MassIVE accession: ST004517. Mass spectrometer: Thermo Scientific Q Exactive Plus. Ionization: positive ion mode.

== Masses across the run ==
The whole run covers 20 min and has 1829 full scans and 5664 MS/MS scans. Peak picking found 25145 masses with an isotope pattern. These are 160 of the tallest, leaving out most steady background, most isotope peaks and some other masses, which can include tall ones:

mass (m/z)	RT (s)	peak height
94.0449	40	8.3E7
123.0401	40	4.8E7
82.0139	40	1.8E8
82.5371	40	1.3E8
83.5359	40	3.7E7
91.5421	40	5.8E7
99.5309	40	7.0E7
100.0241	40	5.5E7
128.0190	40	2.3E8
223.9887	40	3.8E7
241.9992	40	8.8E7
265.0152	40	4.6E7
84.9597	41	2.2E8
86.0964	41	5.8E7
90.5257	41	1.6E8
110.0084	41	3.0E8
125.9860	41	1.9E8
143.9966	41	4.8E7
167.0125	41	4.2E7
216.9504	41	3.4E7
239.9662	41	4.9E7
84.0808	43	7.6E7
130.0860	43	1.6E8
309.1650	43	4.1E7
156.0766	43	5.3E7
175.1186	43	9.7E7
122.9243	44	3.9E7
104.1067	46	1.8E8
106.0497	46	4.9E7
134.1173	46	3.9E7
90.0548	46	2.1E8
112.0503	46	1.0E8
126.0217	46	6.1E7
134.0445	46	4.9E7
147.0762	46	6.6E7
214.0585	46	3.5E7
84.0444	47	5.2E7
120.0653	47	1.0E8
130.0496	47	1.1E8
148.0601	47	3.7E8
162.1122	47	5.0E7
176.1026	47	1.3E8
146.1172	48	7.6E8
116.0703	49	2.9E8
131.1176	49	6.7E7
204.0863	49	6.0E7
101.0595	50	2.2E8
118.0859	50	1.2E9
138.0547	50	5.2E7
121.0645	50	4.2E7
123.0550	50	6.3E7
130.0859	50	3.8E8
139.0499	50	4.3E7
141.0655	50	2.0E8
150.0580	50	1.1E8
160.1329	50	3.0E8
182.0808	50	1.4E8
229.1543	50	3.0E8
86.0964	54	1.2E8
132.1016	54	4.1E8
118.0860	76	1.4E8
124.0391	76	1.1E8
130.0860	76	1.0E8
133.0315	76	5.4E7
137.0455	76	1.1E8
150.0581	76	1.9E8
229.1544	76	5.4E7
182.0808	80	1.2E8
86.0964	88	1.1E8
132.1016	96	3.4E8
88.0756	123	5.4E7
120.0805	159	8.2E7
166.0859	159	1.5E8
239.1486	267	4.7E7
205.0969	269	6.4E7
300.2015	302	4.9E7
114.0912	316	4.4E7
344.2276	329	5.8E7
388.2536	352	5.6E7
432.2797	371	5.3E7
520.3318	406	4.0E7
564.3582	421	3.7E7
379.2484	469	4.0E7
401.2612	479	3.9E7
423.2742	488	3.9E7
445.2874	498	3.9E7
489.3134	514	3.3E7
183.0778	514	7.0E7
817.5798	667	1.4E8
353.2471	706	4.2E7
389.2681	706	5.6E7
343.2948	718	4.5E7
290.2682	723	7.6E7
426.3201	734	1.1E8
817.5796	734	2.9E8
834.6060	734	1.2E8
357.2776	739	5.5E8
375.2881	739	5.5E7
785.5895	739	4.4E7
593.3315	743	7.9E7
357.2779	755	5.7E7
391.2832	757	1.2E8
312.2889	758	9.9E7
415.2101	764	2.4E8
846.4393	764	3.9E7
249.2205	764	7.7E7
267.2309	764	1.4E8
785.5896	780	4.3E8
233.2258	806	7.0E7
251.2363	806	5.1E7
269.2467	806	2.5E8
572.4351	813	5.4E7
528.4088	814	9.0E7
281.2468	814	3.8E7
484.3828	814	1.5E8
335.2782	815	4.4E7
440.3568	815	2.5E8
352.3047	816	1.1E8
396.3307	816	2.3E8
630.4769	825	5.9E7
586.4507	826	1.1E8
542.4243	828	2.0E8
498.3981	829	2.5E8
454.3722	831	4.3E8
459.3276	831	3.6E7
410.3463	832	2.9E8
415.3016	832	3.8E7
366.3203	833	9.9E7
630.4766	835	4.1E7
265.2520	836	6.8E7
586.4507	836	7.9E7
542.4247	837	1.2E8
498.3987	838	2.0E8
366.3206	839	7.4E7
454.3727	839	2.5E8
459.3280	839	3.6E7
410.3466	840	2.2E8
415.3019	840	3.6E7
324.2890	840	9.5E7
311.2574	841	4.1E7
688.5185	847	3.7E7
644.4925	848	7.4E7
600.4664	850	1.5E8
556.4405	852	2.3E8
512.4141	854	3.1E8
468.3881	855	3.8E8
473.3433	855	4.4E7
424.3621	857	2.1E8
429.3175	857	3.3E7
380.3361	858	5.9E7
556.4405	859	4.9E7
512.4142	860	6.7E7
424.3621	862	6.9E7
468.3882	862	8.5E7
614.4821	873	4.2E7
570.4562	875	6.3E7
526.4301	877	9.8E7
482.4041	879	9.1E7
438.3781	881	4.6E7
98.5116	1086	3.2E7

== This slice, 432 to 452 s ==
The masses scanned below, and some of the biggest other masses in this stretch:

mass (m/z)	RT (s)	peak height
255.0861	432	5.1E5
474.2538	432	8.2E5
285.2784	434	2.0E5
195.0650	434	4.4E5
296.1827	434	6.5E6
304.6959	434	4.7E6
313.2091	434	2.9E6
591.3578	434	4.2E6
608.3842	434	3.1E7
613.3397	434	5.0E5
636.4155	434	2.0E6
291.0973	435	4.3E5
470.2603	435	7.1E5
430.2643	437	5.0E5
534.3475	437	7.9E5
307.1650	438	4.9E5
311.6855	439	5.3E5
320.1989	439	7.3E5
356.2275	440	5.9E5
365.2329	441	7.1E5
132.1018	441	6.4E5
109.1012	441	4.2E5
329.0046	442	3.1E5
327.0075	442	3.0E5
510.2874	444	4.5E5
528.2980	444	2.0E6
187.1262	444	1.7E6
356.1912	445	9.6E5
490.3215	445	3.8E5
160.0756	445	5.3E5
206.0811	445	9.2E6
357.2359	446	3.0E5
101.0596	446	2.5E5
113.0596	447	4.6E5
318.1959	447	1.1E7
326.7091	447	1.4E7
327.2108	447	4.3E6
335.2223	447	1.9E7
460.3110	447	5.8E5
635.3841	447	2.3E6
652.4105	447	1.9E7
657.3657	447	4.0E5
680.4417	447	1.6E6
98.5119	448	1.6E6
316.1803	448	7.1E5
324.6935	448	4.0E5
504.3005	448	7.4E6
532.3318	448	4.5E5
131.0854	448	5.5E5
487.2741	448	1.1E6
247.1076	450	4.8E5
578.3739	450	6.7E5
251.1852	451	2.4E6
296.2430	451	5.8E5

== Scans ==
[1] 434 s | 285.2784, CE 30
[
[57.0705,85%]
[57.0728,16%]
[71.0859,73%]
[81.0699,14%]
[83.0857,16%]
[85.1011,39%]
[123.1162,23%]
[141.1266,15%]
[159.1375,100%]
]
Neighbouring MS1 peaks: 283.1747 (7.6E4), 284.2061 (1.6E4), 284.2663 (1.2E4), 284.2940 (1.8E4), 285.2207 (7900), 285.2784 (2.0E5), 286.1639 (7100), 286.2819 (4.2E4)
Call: Ion C18H37O2+, likely [M+H]+ of C18H36O2; structure open. Class: Fatty Acyls.
Peak formulas, by exact mass: 159.1375 C9H19O2+ loss of C9H18 | 141.1266 C9H17O+ loss of C9H20O | 123.1162 C9H15+ | 85.1011 C6H13+ | 83.0857 C6H11+ | 81.0699 C6H9+ | 71.0859 C5H11+ | 57.0705 C4H9+
Candidates for C18H36O2 [M+H]+, with the chance of each: 7-Methyloctyl 7-methyloctanoate, CC(C)CCCCCCOC(=O)CCCCCC(C)C 0.07 | nonyl 7-methyloctanoate, CCCCCCCCCOC(=O)CCCCCC(C)C 0.04 | other 0.89

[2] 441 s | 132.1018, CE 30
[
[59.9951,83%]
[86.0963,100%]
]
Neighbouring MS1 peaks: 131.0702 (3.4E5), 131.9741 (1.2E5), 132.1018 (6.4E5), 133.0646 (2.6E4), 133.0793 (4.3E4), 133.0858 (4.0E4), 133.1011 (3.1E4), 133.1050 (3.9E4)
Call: Ion C6H14NO2+, likely [M+H]+ of C6H13NO2; structure open. Class: Carboxylic acids and derivatives. This scan alone may not settle the call.
Peak formulas, by exact mass: 86.0963 C5H12N+ loss of CH2O2
Candidates for C6H13NO2 [M+H]+, with the chance of each: Leucine, CC(C)CC(N)C(=O)O 0.25 | Isoleucine, CCC(C)C(N)C(=O)O 0.06 | other 0.69

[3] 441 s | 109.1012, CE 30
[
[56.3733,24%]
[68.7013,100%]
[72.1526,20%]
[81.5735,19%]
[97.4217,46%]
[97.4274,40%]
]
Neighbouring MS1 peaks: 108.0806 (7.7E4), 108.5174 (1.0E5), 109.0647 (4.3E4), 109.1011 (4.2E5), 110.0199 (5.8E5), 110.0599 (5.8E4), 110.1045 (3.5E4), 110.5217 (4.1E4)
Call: Ion formula probably C8H13+. May be an in-source fragment. Some main peaks are unassigned, so the spectrum may be mixed.

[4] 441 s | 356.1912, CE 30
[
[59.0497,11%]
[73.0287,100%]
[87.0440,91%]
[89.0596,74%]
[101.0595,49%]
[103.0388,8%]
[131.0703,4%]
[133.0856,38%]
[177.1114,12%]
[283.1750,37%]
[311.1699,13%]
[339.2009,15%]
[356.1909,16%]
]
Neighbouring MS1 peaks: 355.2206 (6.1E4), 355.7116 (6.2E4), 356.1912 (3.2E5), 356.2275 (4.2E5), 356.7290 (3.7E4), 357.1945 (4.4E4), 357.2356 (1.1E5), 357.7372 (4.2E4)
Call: Ion C14H30NO9+, likely [M+NH4]+ of C14H26O9; structure open. This scan alone may not settle the call. The spectrum may be mixed.
Peak formulas, by exact mass: 356.1909 precursor | 311.1699 C13H27O8+ loss of CH3NO | 283.1750 C12H27O7+ loss of C2H3NO2 | 177.1114 C8H17O4+ loss of C6H13NO5 | 131.0703 C6H11O3+ | 103.0388 C4H7O3+ | 101.0595 C5H9O2+ | 89.0596 C4H9O2+ | 87.0440 C4H7O2+ | 73.0287 C3H5O2+ | 59.0497 C3H7O+

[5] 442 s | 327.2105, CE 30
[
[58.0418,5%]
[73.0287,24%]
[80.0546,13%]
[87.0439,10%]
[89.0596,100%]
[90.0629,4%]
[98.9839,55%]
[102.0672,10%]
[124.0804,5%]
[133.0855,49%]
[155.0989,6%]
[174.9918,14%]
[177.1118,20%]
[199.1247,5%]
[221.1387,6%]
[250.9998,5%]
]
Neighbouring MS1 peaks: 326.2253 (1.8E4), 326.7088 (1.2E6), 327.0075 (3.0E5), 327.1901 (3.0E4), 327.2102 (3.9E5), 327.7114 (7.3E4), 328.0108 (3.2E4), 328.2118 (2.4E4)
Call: Fragments with one fitting formula: 89.0596 C4H9O2+, 87.0439 C4H7O2+, 73.0287 C3H5O2+. Commonly read as 89.0596 (polyethylene glycol unit), though other structures fit. The spectrum may be mixed.

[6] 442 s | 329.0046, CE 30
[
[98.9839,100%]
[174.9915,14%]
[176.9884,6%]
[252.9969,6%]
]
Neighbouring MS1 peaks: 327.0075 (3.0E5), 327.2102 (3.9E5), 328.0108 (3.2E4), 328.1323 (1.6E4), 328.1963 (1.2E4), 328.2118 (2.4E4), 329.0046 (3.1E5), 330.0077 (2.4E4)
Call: Ion formula C9H19Cl3O4P+; adduct and structure open. Class: Organic phosphoric acids and derivatives. What was isolated is the M+2 isotope of that ion.

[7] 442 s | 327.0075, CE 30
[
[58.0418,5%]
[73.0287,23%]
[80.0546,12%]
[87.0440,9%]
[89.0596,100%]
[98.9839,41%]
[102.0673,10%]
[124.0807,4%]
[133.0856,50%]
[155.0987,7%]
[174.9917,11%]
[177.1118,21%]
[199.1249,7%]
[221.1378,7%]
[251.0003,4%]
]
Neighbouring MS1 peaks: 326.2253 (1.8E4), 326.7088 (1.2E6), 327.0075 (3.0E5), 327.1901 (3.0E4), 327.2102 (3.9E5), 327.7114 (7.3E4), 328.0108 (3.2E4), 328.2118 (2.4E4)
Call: Ion formula C9H19Cl3O4P+; adduct and structure open. This scan alone may not settle the call. The spectrum may be mixed.

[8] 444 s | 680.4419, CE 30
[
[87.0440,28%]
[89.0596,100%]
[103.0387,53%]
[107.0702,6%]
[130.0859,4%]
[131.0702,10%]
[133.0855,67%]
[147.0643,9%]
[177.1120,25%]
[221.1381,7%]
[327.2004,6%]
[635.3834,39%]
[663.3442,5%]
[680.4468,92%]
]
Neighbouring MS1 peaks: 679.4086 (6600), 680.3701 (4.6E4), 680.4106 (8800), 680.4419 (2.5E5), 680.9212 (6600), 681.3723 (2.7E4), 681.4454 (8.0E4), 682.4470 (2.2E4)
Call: Mass differences fit C2H7N to 635.3834. Fragments with one fitting formula: 131.0702 C6H11O3+, 107.0702 C4H11O3+, 103.0387 C4H7O3+, 89.0596 C4H9O2+, 87.0440 C4H7O2+. Commonly read as 89.0596 (polyethylene glycol unit), though other structures fit.

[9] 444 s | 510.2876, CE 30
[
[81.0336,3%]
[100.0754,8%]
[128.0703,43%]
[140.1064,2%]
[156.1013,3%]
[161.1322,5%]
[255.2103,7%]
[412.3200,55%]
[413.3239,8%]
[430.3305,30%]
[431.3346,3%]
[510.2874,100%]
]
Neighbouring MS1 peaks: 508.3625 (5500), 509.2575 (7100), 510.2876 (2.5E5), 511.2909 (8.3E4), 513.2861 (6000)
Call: Ion formula probably C27H44NO6S+.
Peak formulas, by exact mass: 510.2874 precursor | 430.3305 C27H44NO3+ loss of SO3 | 412.3200 C27H42NO2+ loss of H2O4S | 255.2103 C19H27+ | 161.1322 C12H17+ | 156.1013 C8H14NO2+ | 140.1064 C8H14NO+ | 128.0703 C6H10NO2+ | 100.0754 C5H10NO+ | 81.0336 C5H5O+

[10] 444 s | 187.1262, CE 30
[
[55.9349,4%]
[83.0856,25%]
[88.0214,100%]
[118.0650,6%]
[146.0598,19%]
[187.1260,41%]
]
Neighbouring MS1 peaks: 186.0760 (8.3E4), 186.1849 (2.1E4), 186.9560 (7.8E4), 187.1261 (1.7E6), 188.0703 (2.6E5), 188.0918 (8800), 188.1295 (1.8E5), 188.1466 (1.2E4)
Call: [M+H]+ of C9H18N2S; a weak lead is 3-cyclohexyl-1,1-dimethylthiourea, CN(C)C(=S)NC1CCCCC1 or something close to it.
Peak formulas, by exact mass: 187.1260 precursor | 88.0214 C3H6NS+ loss of C6H13N | 83.0856 C6H11+ loss of C3H8N2S
Candidates for C9H18N2S [M+H]+, with the chance of each: 3-cyclohexyl-1,1-dimethylthiourea, CN(C)C(=S)NC1CCCCC1 0.46 | other 0.54

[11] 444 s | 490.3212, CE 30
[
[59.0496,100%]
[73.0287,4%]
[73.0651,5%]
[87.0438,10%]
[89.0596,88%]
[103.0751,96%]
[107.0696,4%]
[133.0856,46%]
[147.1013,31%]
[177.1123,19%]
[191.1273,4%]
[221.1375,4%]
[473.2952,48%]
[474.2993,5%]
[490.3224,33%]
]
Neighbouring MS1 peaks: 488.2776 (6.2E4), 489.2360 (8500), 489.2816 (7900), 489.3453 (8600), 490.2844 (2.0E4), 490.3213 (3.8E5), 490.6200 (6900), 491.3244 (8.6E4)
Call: [M+NH4]+ of C21H44O11, probably COCCOCCOCCOCCOCCOCCOCCOCCOCCOCCO. Class: Organooxygen compounds.
Peak formulas, by exact mass: 490.3224 precursor | 473.2952 C21H45O11+ loss of NH3 | 221.1375 C10H21O5+ | 191.1273 C9H19O4+ | 177.1123 C8H17O4+ | 147.1013 C7H15O3+ | 107.0696 C4H11O3+ | 103.0751 C5H11O2+ | 89.0596 C4H9O2+ | 87.0438 C4H7O2+ | 73.0651 C4H9O+ | 73.0287 C3H5O2+ | 59.0496 C3H7O+
Candidates for C21H44O11 [M+NH4]+, with the chance of each: COCCOCCOCCOCCOCCOCCOCCOCCOCCOCCO 0.73 | other 0.27

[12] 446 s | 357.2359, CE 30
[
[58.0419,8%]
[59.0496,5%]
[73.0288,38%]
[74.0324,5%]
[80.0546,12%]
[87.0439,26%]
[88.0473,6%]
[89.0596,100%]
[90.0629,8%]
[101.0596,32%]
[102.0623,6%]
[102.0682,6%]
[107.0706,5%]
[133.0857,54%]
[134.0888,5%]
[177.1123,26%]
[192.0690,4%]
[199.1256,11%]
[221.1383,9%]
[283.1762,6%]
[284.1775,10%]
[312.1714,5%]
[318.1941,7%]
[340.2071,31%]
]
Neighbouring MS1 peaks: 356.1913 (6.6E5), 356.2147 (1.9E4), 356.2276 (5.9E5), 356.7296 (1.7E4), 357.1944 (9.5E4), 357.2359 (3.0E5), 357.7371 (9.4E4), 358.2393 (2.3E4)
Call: Fragments with one fitting formula: 101.0596 C5H9O2+, 89.0596 C4H9O2+, 87.0439 C4H7O2+, 73.0288 C3H5O2+. Commonly read as 89.0596 (polyethylene glycol unit), though other structures fit.

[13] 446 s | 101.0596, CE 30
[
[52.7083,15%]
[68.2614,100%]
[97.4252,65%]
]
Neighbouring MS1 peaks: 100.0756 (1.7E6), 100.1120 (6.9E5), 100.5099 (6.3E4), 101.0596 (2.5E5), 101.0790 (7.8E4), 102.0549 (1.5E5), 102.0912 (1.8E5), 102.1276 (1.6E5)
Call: Ion formula probably C5H9O2+. May be an in-source fragment. Some main peaks are unassigned, so the spectrum may be mixed.

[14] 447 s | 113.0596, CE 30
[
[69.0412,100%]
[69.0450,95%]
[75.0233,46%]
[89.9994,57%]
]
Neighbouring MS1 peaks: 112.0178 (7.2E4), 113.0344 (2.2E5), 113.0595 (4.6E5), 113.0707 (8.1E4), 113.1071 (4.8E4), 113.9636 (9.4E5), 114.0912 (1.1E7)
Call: Ion formula probably C6H9O2+. Some main peaks are unassigned, so the spectrum may be mixed. The spectrum may be mixed.

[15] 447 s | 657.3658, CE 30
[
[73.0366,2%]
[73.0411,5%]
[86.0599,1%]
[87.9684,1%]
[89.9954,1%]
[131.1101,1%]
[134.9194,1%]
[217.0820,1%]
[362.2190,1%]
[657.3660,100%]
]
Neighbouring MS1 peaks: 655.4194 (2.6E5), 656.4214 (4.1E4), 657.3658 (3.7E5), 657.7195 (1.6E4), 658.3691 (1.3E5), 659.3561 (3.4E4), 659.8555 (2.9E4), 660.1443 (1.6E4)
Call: Ion formula C28H58NaO15+; adduct and structure open. Another ion of the same compound would help confirm this.

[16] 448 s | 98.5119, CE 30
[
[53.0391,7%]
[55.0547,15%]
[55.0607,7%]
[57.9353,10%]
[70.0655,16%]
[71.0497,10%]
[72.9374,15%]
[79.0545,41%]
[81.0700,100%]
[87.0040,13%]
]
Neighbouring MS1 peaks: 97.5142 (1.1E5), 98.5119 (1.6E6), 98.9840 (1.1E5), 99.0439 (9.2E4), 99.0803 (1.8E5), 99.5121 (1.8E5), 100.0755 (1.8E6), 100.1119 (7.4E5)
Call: Unassigned.

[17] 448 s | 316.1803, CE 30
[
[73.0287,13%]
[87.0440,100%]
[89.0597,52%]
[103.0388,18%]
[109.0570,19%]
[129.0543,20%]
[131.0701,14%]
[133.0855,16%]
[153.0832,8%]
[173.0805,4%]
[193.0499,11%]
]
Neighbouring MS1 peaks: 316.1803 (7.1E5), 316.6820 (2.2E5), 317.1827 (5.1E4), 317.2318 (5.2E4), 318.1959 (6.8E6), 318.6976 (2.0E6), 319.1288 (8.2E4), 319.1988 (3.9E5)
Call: Fragments with one fitting formula: 103.0388 C4H7O3+, 89.0597 C4H9O2+, 87.0440 C4H7O2+, 73.0287 C3H5O2+. Commonly read as 89.0597 (polyethylene glycol unit), though other structures fit.

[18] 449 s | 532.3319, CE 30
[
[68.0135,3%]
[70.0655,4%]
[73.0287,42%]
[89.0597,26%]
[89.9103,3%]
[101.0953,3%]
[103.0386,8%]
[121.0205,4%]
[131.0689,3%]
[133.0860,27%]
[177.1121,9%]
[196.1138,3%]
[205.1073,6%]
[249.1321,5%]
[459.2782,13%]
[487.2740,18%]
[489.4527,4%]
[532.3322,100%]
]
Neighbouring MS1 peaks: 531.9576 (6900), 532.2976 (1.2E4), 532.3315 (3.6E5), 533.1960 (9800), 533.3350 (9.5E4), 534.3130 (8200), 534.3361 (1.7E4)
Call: Ion formula probably C23H50NO12+.
Peak formulas, by exact mass: 532.3322 precursor | 487.2740 C21H43O12+ loss of C2H7N | 459.2782 C20H43O11+ loss of C3H7NO | 249.1321 C11H21O6+ | 205.1073 C9H17O5+ | 177.1121 C8H17O4+ | 103.0386 C4H7O3+ | 101.0953 C6H13O+ | 89.0597 C4H9O2+ | 73.0287 C3H5O2+
Candidates for C23H46O12 [M+NH4]+, with the chance of each: CCOC(=O)CCOCCOCCOCCOCCOCCOCCOCCOCCOCCO 0.10 | OCCOCCOCCOCCOCCOCCOCCOCCOCCOCCOCC1CO1 0.10 | O=CCCOCCOCCOCCOCCOCCOCCOCCOCCOCCOCCO (in silico) 0.04 | other 0.76

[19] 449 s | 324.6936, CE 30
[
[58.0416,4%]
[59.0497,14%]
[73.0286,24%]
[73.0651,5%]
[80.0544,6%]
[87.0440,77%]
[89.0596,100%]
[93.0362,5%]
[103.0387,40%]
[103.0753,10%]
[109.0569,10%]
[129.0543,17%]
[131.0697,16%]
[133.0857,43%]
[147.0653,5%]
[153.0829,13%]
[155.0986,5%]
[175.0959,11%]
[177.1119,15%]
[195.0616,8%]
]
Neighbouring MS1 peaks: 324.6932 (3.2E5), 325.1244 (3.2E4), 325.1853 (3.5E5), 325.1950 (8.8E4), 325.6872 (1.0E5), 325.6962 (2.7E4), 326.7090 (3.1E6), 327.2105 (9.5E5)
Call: Fragments with one fitting formula: 103.0753 C5H11O2+, 103.0387 C4H7O3+, 89.0596 C4H9O2+, 87.0440 C4H7O2+, 73.0651 C4H9O+, 73.0286 C3H5O2+, 59.0497 C3H7O+. Commonly read as 89.0596 (polyethylene glycol unit), though other structures fit. The spectrum may be mixed.

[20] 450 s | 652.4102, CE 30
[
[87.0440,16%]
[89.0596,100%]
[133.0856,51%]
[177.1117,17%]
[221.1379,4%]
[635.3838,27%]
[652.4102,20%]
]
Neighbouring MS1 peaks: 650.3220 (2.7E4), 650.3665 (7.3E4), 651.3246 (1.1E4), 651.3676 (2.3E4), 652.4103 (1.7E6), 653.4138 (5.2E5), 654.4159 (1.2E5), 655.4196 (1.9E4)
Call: Elutes with scan 15, and the two masses fit one molecule, C28H58O15, as [M+Na]+ there and [M+NH4]+ here. C28H58O15, [M+NH4]+: HO-PEG14-OH or an isomer (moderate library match). C(O)COCCOCCOCCOCCOCCOCCOCCOCCOCCOCCOCCOCCOCCO.
Peak formulas, by exact mass: 652.4102 precursor | 221.1379 C10H21O5+ | 177.1117 C8H17O4+ | 89.0596 C4H9O2+ | 87.0440 C4H7O2+

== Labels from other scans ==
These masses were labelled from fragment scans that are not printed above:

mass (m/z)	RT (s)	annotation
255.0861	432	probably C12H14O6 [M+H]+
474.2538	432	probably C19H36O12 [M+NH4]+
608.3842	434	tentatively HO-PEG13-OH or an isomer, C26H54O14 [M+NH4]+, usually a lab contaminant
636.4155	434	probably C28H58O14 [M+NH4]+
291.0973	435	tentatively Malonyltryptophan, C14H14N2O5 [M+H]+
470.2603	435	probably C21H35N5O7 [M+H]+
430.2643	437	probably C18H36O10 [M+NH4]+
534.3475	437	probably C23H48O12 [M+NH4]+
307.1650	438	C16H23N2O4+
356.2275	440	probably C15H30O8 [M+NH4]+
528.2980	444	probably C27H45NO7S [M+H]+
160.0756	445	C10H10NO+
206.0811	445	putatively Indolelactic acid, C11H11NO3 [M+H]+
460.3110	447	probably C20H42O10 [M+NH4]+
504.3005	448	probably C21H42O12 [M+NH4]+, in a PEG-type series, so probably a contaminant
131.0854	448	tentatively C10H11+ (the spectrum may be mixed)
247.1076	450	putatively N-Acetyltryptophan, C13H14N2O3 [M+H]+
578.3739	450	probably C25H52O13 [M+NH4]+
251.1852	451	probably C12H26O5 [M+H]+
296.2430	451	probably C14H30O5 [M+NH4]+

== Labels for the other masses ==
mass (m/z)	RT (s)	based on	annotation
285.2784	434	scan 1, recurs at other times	probably C18H36O2 [M+H]+ (perhaps background, or a peak's tail)
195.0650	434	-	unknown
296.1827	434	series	likely an ethoxylated polymer, in a series 44.026 Da apart in neutral mass
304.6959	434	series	likely an ethoxylated polymer, in a series 44.026 Da apart in neutral mass
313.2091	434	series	likely an ethoxylated polymer, in a series 44.026 Da apart in neutral mass
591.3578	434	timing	probably [M+H]+ of the molecule that gives 608.3842 (tentatively HO-PEG13-OH or an isomer), usually a lab contaminant
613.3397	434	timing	probably [M+Na]+ of the molecule that gives 608.3842 (tentatively HO-PEG13-OH or an isomer), usually a lab contaminant
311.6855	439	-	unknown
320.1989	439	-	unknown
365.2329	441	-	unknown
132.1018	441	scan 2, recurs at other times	probably C6H13NO2 [M+H]+ (perhaps background, or a peak's tail)
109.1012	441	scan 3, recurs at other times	tentatively C8H13+ (the spectrum may be mixed) (perhaps background, or a peak's tail)
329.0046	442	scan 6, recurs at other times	perhaps an isotope peak of C9H19Cl3O4P+ (perhaps background, or a peak's tail)
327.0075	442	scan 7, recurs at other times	probably C9H19Cl3O4P+ (the spectrum may be mixed) (perhaps background, or a peak's tail)
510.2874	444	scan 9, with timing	probably [M+H-H2O]+ of the molecule that gives 528.2980 (C27H45NO7S)
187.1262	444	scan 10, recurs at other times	tentatively 3-cyclohexyl-1,1-dimethylthiourea or an isomer, C9H18N2S [M+H]+ (perhaps background, or a peak's tail)
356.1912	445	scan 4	probably C14H26O9 [M+NH4]+ (the spectrum may be mixed)
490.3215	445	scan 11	likely COCCOCCOCCOCCOCCOCCOCCOCCOCCOCCO, C21H44O11 [M+NH4]+, usually a lab contaminant
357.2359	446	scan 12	unknown
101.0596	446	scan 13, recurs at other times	tentatively C5H9O2+ (the spectrum may be mixed) (perhaps background, or a peak's tail)
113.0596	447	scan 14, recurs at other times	tentatively C6H9O2+ (the spectrum may be mixed) (perhaps background, or a peak's tail)
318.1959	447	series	likely an ethoxylated polymer, in a series 44.026 Da apart in neutral mass
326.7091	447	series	likely an ethoxylated polymer, in a series 44.026 Da apart in neutral mass
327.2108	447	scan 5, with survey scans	probably an isotope peak of 326.7091
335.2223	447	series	likely an ethoxylated polymer, in a series 44.026 Da apart in neutral mass
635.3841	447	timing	probably [M+H]+ of the molecule that gives 652.4105 (tentatively HO-PEG14-OH or an isomer), usually a lab contaminant
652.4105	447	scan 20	tentatively HO-PEG14-OH or an isomer, C28H58O15 [M+NH4]+, usually a lab contaminant
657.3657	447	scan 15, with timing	probably [M+Na]+ of the molecule that gives 652.4105 (tentatively HO-PEG14-OH or an isomer), usually a lab contaminant
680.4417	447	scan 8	unknown
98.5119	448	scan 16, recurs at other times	unknown (perhaps background, or a peak's tail)
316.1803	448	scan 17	unknown
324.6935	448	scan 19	unknown
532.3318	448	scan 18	tentatively C23H50NO12+
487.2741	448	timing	probably [M+H]+ of the molecule that gives 504.3005 (C21H42O12), in a PEG-type series, so probably a contaminant

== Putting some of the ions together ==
- At 434 s, 3 masses probably come from one molecule, tentatively HO-PEG13-OH or an isomer (C26H54O14), usually a lab contaminant: 608.3842 [M+NH4]+, 591.3578 [M+H]+ and 613.3397 [M+Na]+.
- At 444 s, 2 masses probably come from one molecule, C27H45NO7S: 528.2980 [M+H]+ and 510.2874 [M+H-H2O]+.
- At 447 s, 3 masses probably come from one molecule, tentatively HO-PEG14-OH or an isomer (C28H58O15), usually a lab contaminant: 652.4105 [M+NH4]+, 635.3841 [M+H]+ and 657.3657 [M+Na]+.
- At 448 s, 2 masses probably come from one molecule, C21H42O12, in a PEG-type series, so probably a contaminant: 504.3005 [M+NH4]+ and 487.2741 [M+H]+.